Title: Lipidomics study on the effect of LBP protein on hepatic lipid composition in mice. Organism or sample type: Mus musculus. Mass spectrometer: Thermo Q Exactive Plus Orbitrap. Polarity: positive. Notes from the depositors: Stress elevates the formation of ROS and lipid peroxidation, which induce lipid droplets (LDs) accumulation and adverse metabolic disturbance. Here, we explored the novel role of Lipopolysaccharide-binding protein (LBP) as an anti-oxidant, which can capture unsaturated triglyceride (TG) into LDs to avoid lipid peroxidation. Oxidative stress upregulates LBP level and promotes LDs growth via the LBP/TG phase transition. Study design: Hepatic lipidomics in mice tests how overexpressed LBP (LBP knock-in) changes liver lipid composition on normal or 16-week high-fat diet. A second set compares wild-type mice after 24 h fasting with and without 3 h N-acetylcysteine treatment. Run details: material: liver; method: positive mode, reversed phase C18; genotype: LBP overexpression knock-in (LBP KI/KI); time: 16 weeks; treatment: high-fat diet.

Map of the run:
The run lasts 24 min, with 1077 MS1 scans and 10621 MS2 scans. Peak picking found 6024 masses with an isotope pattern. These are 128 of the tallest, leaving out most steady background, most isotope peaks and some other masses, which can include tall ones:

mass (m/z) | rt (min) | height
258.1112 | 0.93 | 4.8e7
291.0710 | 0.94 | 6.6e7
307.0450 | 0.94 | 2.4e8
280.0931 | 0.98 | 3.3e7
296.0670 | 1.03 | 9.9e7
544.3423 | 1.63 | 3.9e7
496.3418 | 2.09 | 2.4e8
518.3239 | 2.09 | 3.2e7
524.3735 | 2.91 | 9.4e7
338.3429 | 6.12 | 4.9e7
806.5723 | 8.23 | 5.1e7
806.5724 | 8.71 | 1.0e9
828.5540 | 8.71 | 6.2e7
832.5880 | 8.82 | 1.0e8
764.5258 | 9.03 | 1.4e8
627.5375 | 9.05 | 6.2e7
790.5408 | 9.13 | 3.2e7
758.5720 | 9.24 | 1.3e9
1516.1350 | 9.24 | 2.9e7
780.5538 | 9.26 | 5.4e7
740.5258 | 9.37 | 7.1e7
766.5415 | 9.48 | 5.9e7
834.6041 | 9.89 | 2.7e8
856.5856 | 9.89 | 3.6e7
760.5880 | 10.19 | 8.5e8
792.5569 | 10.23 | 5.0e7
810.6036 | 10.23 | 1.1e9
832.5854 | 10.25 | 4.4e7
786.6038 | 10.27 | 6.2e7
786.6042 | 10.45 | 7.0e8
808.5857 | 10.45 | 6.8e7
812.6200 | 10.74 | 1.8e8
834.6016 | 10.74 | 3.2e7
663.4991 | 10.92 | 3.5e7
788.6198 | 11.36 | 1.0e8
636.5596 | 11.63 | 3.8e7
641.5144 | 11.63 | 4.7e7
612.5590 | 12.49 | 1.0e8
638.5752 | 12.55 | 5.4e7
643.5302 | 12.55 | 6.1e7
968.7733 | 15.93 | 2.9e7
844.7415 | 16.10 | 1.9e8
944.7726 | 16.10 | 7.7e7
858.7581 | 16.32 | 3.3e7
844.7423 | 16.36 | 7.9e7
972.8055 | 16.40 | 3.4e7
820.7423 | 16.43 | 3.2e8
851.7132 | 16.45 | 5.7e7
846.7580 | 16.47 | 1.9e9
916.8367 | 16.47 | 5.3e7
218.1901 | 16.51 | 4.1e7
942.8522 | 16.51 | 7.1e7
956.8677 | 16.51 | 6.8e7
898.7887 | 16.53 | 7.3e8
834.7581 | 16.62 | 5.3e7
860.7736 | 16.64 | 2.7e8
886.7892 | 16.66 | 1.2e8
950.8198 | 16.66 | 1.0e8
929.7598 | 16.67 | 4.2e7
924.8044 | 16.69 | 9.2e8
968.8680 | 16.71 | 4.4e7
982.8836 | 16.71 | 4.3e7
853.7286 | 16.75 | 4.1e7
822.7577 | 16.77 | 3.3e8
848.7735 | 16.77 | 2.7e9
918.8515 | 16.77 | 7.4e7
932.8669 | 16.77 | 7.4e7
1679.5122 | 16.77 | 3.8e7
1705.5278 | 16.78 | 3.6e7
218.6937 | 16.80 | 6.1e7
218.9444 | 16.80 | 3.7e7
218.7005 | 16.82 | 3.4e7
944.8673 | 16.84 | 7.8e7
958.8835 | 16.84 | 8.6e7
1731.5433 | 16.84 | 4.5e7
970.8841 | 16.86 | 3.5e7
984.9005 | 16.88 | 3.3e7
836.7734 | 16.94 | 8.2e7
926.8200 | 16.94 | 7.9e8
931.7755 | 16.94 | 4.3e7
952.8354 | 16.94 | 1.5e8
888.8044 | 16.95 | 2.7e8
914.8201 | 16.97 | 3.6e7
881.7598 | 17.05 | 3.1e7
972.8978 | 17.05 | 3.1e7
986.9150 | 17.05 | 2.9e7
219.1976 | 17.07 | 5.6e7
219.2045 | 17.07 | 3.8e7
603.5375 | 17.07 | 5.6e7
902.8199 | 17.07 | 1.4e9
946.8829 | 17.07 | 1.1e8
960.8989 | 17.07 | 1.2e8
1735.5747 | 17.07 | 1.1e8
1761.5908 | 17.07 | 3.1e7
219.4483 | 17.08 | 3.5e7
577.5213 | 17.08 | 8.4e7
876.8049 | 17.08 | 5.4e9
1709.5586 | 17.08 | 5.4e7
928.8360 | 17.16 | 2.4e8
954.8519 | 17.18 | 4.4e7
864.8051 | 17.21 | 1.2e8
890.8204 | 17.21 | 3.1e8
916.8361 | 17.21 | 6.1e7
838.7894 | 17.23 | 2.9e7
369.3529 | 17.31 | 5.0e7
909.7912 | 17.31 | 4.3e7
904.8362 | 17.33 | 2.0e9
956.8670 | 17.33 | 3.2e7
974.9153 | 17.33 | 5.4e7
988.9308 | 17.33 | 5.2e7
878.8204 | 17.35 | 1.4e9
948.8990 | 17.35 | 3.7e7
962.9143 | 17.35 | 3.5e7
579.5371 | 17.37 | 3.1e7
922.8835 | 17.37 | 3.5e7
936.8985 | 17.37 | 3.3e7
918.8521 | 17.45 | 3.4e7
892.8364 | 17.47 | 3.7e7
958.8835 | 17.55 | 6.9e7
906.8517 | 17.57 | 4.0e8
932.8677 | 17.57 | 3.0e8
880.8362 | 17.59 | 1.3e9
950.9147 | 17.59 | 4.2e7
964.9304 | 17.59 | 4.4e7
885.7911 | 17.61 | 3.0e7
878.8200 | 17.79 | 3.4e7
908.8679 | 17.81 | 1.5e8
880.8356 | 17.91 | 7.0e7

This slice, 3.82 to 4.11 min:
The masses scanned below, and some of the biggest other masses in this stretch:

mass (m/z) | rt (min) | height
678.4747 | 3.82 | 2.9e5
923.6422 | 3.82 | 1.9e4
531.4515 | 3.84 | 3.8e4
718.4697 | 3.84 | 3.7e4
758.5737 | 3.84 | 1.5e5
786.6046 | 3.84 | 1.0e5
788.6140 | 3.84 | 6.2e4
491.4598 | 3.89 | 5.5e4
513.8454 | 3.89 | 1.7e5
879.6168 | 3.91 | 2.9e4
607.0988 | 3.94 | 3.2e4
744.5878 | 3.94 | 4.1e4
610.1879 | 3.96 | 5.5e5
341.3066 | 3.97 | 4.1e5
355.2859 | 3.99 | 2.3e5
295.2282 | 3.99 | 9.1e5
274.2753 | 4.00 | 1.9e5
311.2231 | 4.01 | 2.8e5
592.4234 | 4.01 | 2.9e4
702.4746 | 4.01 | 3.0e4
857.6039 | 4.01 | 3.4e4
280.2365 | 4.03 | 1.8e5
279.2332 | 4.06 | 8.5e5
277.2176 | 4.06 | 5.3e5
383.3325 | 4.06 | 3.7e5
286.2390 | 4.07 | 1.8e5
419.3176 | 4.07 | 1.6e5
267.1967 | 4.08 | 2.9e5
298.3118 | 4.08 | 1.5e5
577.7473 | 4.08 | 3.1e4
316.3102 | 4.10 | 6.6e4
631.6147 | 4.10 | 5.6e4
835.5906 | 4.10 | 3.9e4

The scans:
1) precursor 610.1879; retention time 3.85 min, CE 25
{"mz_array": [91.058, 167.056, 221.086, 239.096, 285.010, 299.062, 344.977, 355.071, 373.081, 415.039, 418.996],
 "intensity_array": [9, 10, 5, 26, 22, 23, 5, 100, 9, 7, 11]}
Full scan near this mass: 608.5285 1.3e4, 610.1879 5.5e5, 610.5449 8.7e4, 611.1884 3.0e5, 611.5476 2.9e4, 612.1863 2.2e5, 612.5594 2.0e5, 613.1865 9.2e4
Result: Reads as siloxane background ion. (p = 0.95)

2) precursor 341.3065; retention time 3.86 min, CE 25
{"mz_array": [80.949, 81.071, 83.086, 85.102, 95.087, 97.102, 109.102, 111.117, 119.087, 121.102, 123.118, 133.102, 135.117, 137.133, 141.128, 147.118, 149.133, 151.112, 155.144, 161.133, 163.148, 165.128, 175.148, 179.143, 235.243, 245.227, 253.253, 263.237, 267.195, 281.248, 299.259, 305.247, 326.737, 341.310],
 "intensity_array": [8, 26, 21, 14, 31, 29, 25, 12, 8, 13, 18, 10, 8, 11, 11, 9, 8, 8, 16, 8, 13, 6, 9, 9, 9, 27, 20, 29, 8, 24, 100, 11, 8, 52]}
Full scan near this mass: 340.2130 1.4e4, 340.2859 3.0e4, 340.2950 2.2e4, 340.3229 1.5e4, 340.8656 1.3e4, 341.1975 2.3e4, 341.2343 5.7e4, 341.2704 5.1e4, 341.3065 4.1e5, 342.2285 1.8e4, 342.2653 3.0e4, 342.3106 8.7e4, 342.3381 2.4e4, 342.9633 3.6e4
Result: Small ions: 133.102 C10H13+, 123.118 C9H15+, 119.087 C9H11+, 111.117 C8H15+, 109.102 C8H13+, 97.102 C7H13+, 95.087 C7H11+, 85.102 C6H13+, 83.086 C6H11+, 81.071 C6H9+.

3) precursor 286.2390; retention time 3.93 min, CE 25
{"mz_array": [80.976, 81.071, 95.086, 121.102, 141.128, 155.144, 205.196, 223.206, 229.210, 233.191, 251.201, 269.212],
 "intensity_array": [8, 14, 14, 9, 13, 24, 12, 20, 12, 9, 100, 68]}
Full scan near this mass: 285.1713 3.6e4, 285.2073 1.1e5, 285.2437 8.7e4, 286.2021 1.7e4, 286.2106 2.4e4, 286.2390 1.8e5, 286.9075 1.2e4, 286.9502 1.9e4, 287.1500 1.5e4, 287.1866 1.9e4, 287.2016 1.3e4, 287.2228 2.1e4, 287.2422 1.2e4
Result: Likely formula C16H28O3 ([M+NH4]+, ion C16H32NO3+).

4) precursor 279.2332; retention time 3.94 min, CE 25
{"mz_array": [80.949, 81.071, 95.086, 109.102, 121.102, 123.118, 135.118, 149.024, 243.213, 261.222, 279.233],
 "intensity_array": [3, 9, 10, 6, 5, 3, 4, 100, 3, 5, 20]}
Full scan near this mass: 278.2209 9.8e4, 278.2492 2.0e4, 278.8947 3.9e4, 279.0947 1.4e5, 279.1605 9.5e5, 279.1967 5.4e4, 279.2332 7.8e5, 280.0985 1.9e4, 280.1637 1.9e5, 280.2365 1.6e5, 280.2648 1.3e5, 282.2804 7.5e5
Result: Ion formula C18H31O2+; adduct and structure open. Much of the strong signal is not assigned to this ion. The spectrum may be mixed.

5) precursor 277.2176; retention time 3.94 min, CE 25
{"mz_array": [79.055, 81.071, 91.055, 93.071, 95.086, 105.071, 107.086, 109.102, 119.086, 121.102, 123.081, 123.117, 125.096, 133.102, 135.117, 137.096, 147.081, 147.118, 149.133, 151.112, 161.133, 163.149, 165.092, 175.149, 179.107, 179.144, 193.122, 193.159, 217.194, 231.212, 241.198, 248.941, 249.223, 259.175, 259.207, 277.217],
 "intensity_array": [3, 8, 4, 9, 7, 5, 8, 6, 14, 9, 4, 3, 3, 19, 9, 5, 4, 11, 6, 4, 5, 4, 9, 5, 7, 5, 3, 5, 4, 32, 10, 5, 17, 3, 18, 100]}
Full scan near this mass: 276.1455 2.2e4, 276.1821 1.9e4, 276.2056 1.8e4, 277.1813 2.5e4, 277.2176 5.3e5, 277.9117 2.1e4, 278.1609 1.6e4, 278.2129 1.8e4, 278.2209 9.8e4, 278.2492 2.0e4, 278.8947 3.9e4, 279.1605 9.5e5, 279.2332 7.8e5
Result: Ion formula C18H29O2+; adduct and structure open. (p = 1.00).
Assigned peaks:
79.055: C6H7+
81.071: C6H9+
91.055: C7H7+
93.071: C7H9+
95.086: C7H11+
105.071: C8H9+
107.086: C8H11+
109.102: C8H13+
119.086: C9H11+
123.081: C8H11O+
123.117: C9H15+
133.102: C10H13+
135.117: C10H15+
147.081: C10H11O+
147.118: C11H15+
149.133: C11H17+
151.112: C10H15O+
161.133: C12H17+
163.149: C12H19+
165.092: C10H13O2+
175.149: C13H19+
179.107: C11H15O2+
179.144: C12H19O+
241.198: C18H25+
249.223: C17H29O+
277.217: C18H29O2+ (precursor)

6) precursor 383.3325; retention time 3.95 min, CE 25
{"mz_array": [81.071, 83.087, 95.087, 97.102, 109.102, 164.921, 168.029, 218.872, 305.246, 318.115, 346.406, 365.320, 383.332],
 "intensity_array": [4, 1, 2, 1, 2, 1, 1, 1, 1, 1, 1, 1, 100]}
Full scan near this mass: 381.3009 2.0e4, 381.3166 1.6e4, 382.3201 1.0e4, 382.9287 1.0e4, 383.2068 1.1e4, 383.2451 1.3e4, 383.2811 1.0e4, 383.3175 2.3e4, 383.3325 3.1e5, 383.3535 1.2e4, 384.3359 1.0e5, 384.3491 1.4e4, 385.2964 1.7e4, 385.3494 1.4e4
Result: Best ion formula, uncertain: C27H43O+. (p = 0.85).
Assigned peaks:
81.071: C6H9+
83.087: C6H11+
95.087: C7H11+
97.102: C7H13+
109.102: C8H13+
383.332: C27H43O+ (precursor)
Ranked candidates:
28% 3,5-cholestadien-7-one, CC(C)CCCC(C)C1CCC2C3C(=O)C=C4C=CCCC4(C)C3CCC12C as [M+H]+
16% CC(C)CCCC(C)C1CCC2C3C(C=O)=C4C=CCCC4(C)C3CCC12C as [M+H]+
10% CC(C)CCCC(C)C1CCC2C3CC=C4C(=O)C=CCC4(C)C3CCC12C as [M+H]+
8% CC(C)CCCC(C)C1CCC2C3CC(=O)C4=CC=CCC4(C)C3CCC12C as [M+H]+
3% 7-Oxocholesterol, CC(C)CCCC(C)C1CCC2C3C(=O)C=C4CC(O)CCC4(C)C3CCC12C as [M+H-H2O]+
35% other

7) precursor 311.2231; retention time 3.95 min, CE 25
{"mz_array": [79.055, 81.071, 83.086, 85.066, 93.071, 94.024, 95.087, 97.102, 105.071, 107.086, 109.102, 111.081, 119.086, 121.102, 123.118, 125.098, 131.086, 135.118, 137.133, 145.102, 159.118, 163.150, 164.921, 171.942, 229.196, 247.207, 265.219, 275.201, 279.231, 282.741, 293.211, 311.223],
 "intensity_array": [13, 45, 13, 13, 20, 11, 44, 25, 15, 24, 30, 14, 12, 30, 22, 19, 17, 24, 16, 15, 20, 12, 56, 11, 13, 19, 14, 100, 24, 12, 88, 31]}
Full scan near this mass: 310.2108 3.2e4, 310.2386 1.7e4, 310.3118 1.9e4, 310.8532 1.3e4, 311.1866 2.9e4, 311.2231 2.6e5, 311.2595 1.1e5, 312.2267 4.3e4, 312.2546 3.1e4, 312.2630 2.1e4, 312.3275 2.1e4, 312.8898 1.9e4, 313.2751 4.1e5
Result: Ion formula C18H31O4+; adduct and structure open. (p = 0.97).
Assigned peaks:
79.055: C6H7+
81.071: C6H9+
83.086: C6H11+
85.066: C5H9O+
93.071: C7H9+
95.087: C7H11+
97.102: C7H13+
105.071: C8H9+
107.086: C8H11+
109.102: C8H13+
111.081: C7H11O+
119.086: C9H11+
123.118: C9H15+
125.098: C8H13O+
131.086: C10H11+
135.118: C10H15+
137.133: C10H17+
145.102: C11H13+
159.118: C12H15+
163.150: C12H19+
247.207: C17H27O+
265.219: C17H29O2+
311.223: C18H31O4+ (precursor)

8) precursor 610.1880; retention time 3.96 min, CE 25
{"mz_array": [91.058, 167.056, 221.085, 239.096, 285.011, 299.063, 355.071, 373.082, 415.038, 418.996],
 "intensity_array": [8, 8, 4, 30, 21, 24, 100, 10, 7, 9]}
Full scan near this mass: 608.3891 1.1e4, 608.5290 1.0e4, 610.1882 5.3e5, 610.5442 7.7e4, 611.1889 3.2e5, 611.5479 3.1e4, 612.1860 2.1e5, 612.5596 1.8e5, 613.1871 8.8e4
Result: Reads as siloxane background ion. (p = 0.95)

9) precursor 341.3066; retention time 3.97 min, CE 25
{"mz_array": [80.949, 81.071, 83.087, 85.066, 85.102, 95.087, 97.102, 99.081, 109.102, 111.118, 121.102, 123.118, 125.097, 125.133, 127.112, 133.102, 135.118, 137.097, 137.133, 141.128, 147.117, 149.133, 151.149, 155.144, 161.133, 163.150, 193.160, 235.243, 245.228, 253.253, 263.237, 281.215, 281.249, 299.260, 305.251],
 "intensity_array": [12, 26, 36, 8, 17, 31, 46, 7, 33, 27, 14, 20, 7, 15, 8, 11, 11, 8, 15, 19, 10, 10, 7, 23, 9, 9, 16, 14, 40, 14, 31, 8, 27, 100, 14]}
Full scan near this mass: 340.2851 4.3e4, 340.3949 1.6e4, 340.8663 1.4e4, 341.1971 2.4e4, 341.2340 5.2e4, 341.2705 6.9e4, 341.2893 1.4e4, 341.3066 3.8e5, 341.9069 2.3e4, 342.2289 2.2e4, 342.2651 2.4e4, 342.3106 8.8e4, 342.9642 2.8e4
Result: Losses from the precursor: C3H6 to 299.260. Ranked ion formulas (unconfirmed): C21H41O3+, score 0.85. Assuming C21H41O3+: peaks explained: 299.260 C18H35O3+, 281.249 C18H33O2+, 245.228 C18H29+, 163.150 C12H19+, 161.133 C12H17+, 155.144 C10H19O+, 151.149 C11H19+, 149.133 C11H17+, 141.128 C9H17O+, 137.133 C10H17+, 137.097 C9H13O+, 135.118 C10H15+, 133.102 C10H13+, 127.112 C8H15O+, 125.133 C9H17+, 125.097 C8H13O+, 123.118 C9H15+, 111.118 C8H15+, 109.102 C8H13+, 99.081 C6H11O+, 97.102 C7H13+, 95.087 C7H11+, 85.102 C6H13+, 85.066 C5H9O+, 83.087 C6H11+, 81.071 C6H9+.

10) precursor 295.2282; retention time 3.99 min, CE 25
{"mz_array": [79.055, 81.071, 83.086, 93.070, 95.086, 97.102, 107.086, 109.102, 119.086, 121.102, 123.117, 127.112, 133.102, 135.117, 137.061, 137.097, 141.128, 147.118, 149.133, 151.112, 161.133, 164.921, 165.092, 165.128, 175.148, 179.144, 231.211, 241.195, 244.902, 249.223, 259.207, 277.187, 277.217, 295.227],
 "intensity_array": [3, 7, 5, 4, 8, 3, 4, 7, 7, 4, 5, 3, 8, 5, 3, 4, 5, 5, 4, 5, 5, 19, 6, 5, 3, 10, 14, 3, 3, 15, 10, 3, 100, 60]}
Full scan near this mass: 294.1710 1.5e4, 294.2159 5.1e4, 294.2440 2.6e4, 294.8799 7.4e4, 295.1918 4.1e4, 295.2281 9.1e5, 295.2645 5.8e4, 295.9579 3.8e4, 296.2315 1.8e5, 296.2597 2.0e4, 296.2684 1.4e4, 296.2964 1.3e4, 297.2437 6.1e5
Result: Losses from the precursor: CH2O2 to 249.223. Small ions: 147.118 C11H15+, 109.102 C8H13+, 95.086 C7H11+, 81.071 C6H9+.

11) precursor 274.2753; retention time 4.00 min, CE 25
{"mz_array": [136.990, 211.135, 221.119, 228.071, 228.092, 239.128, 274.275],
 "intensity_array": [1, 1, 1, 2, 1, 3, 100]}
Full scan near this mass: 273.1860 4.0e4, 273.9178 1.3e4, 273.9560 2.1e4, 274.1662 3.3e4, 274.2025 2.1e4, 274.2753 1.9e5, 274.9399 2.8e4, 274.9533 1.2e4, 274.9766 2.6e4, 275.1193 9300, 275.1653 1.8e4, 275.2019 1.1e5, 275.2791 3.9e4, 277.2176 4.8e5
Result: Best ion formula, uncertain: C16H36NO2+.

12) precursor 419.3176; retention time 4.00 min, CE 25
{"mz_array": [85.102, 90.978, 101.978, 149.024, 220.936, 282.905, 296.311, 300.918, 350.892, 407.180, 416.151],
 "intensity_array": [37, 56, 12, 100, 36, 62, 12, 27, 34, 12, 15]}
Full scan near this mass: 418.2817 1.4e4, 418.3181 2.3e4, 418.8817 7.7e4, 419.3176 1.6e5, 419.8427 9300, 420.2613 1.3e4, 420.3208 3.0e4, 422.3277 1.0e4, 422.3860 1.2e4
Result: Likely formula C26H42O4 ([M+H]+, ion C26H43O4+). Much of the strong signal is not assigned to this ion.

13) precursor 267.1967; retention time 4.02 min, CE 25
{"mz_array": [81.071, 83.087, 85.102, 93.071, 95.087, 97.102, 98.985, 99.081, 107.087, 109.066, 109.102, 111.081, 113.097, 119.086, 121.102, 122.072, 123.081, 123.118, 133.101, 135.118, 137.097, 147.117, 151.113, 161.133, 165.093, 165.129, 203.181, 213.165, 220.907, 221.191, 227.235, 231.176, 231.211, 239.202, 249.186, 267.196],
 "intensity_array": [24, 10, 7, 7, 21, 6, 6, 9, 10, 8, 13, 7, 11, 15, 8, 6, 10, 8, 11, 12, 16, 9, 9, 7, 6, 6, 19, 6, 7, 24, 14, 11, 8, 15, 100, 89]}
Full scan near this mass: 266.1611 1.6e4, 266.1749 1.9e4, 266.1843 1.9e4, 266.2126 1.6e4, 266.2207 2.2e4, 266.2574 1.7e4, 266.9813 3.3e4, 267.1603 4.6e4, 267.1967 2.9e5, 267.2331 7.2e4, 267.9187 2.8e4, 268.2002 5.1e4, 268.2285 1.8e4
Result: Losses from the precursor: H2O to 249.186, CO to 239.202, CH2O2 to 221.191, CH2O2 + H2O to 203.181. Small ions: 165.129 C11H17O+, 165.093 C10H13O2+, 161.133 C12H17+, 135.118 C10H15+, 123.118 C9H15+, 123.081 C8H11O+, 119.086 C9H11+, 113.097 C7H13O+, 111.081 C7H11O+, 109.102 C8H13+, 109.066 C7H9O+, 107.087 C8H11+, 99.081 C6H11O+, 97.102 C7H13+, 95.087 C7H11+, 93.071 C7H9+, 85.102 C6H13+, 83.087 C6H11+, 81.071 C6H9+.

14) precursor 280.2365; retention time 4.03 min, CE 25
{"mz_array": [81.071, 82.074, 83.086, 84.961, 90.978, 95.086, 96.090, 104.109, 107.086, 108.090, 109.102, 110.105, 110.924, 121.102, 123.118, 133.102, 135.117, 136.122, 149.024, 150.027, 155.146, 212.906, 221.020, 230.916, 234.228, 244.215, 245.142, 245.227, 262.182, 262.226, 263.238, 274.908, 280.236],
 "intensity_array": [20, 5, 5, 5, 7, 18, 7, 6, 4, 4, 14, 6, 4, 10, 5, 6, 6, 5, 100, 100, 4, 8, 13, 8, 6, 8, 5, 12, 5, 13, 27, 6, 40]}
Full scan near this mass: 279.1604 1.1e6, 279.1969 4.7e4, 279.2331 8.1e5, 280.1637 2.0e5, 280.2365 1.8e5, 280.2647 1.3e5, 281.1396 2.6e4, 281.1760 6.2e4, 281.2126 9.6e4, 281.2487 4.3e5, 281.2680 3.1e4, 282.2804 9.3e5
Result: Ion formula C18H31O2+; adduct and structure open. The selected precursor is its M+1 isotope peak. The spectrum may be mixed.

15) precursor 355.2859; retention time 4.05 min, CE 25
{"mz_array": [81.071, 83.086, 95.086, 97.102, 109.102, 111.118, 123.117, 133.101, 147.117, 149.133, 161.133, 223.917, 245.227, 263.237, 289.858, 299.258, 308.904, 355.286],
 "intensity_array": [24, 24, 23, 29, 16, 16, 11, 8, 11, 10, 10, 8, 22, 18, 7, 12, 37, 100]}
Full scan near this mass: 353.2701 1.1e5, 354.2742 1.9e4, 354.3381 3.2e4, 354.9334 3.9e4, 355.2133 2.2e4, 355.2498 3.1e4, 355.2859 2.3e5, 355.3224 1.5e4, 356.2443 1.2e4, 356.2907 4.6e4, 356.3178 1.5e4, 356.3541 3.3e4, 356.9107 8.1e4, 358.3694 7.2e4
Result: Ion formula C21H39O4+; adduct and structure open. A better scan would help confirm this. (p = 0.98).
Assigned peaks:
81.071: C6H9+
83.086: C6H11+
95.086: C7H11+
97.102: C7H13+
109.102: C8H13+
111.118: C8H15+
123.117: C9H15+
147.117: C11H15+
161.133: C12H17+
355.286: C21H39O4+ (precursor)

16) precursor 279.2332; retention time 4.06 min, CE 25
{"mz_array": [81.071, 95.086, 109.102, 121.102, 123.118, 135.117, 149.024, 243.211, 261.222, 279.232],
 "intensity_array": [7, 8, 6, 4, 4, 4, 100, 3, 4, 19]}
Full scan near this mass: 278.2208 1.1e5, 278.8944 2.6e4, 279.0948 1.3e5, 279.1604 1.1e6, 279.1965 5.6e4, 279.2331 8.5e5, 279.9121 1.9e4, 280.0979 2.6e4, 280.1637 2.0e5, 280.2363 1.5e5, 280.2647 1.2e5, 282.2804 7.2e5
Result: Ion formula C18H31O2+; adduct and structure open. Much of the strong signal is not assigned to this ion. The spectrum may be mixed.

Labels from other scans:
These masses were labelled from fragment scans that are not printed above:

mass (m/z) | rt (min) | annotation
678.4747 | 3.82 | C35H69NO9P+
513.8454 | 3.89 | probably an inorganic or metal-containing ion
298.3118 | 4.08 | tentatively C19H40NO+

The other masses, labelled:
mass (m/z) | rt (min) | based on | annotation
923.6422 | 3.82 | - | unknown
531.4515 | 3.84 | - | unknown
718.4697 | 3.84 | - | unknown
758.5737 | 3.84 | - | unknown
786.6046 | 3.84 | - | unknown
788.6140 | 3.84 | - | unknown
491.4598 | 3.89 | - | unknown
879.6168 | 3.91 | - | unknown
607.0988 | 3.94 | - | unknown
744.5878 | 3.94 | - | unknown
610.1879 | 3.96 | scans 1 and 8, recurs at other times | probably a siloxane background ion (perhaps background, or a peak's tail)
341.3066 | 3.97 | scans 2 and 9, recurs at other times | unknown (perhaps background, or a peak's tail)
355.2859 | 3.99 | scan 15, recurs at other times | probably C21H39O4+ (perhaps background, or a peak's tail)
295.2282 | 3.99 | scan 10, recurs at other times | unknown (perhaps background, or a peak's tail)
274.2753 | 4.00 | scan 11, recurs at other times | tentatively C16H36NO2+ (perhaps background, or a peak's tail)
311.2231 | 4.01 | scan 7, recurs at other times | C18H31O4+ (perhaps background, or a peak's tail)
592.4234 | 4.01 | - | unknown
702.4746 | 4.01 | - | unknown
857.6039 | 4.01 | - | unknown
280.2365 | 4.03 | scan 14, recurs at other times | perhaps an isotope peak of C18H31O2+ (perhaps background, or a peak's tail)
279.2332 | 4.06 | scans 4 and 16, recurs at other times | probably C18H31O2+ (the spectrum may be mixed) (perhaps background, or a peak's tail)
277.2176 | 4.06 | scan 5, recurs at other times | C18H29O2+ (perhaps background, or a peak's tail)
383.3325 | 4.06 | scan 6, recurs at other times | tentatively C27H43O+ (perhaps background, or a peak's tail)
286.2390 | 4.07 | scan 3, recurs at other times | probably C16H28O3 [M+NH4]+ (perhaps background, or a peak's tail)
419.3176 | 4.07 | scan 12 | probably C26H42O4 [M+H]+ (the spectrum may be mixed)
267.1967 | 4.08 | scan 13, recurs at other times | unknown (perhaps background, or a peak's tail)
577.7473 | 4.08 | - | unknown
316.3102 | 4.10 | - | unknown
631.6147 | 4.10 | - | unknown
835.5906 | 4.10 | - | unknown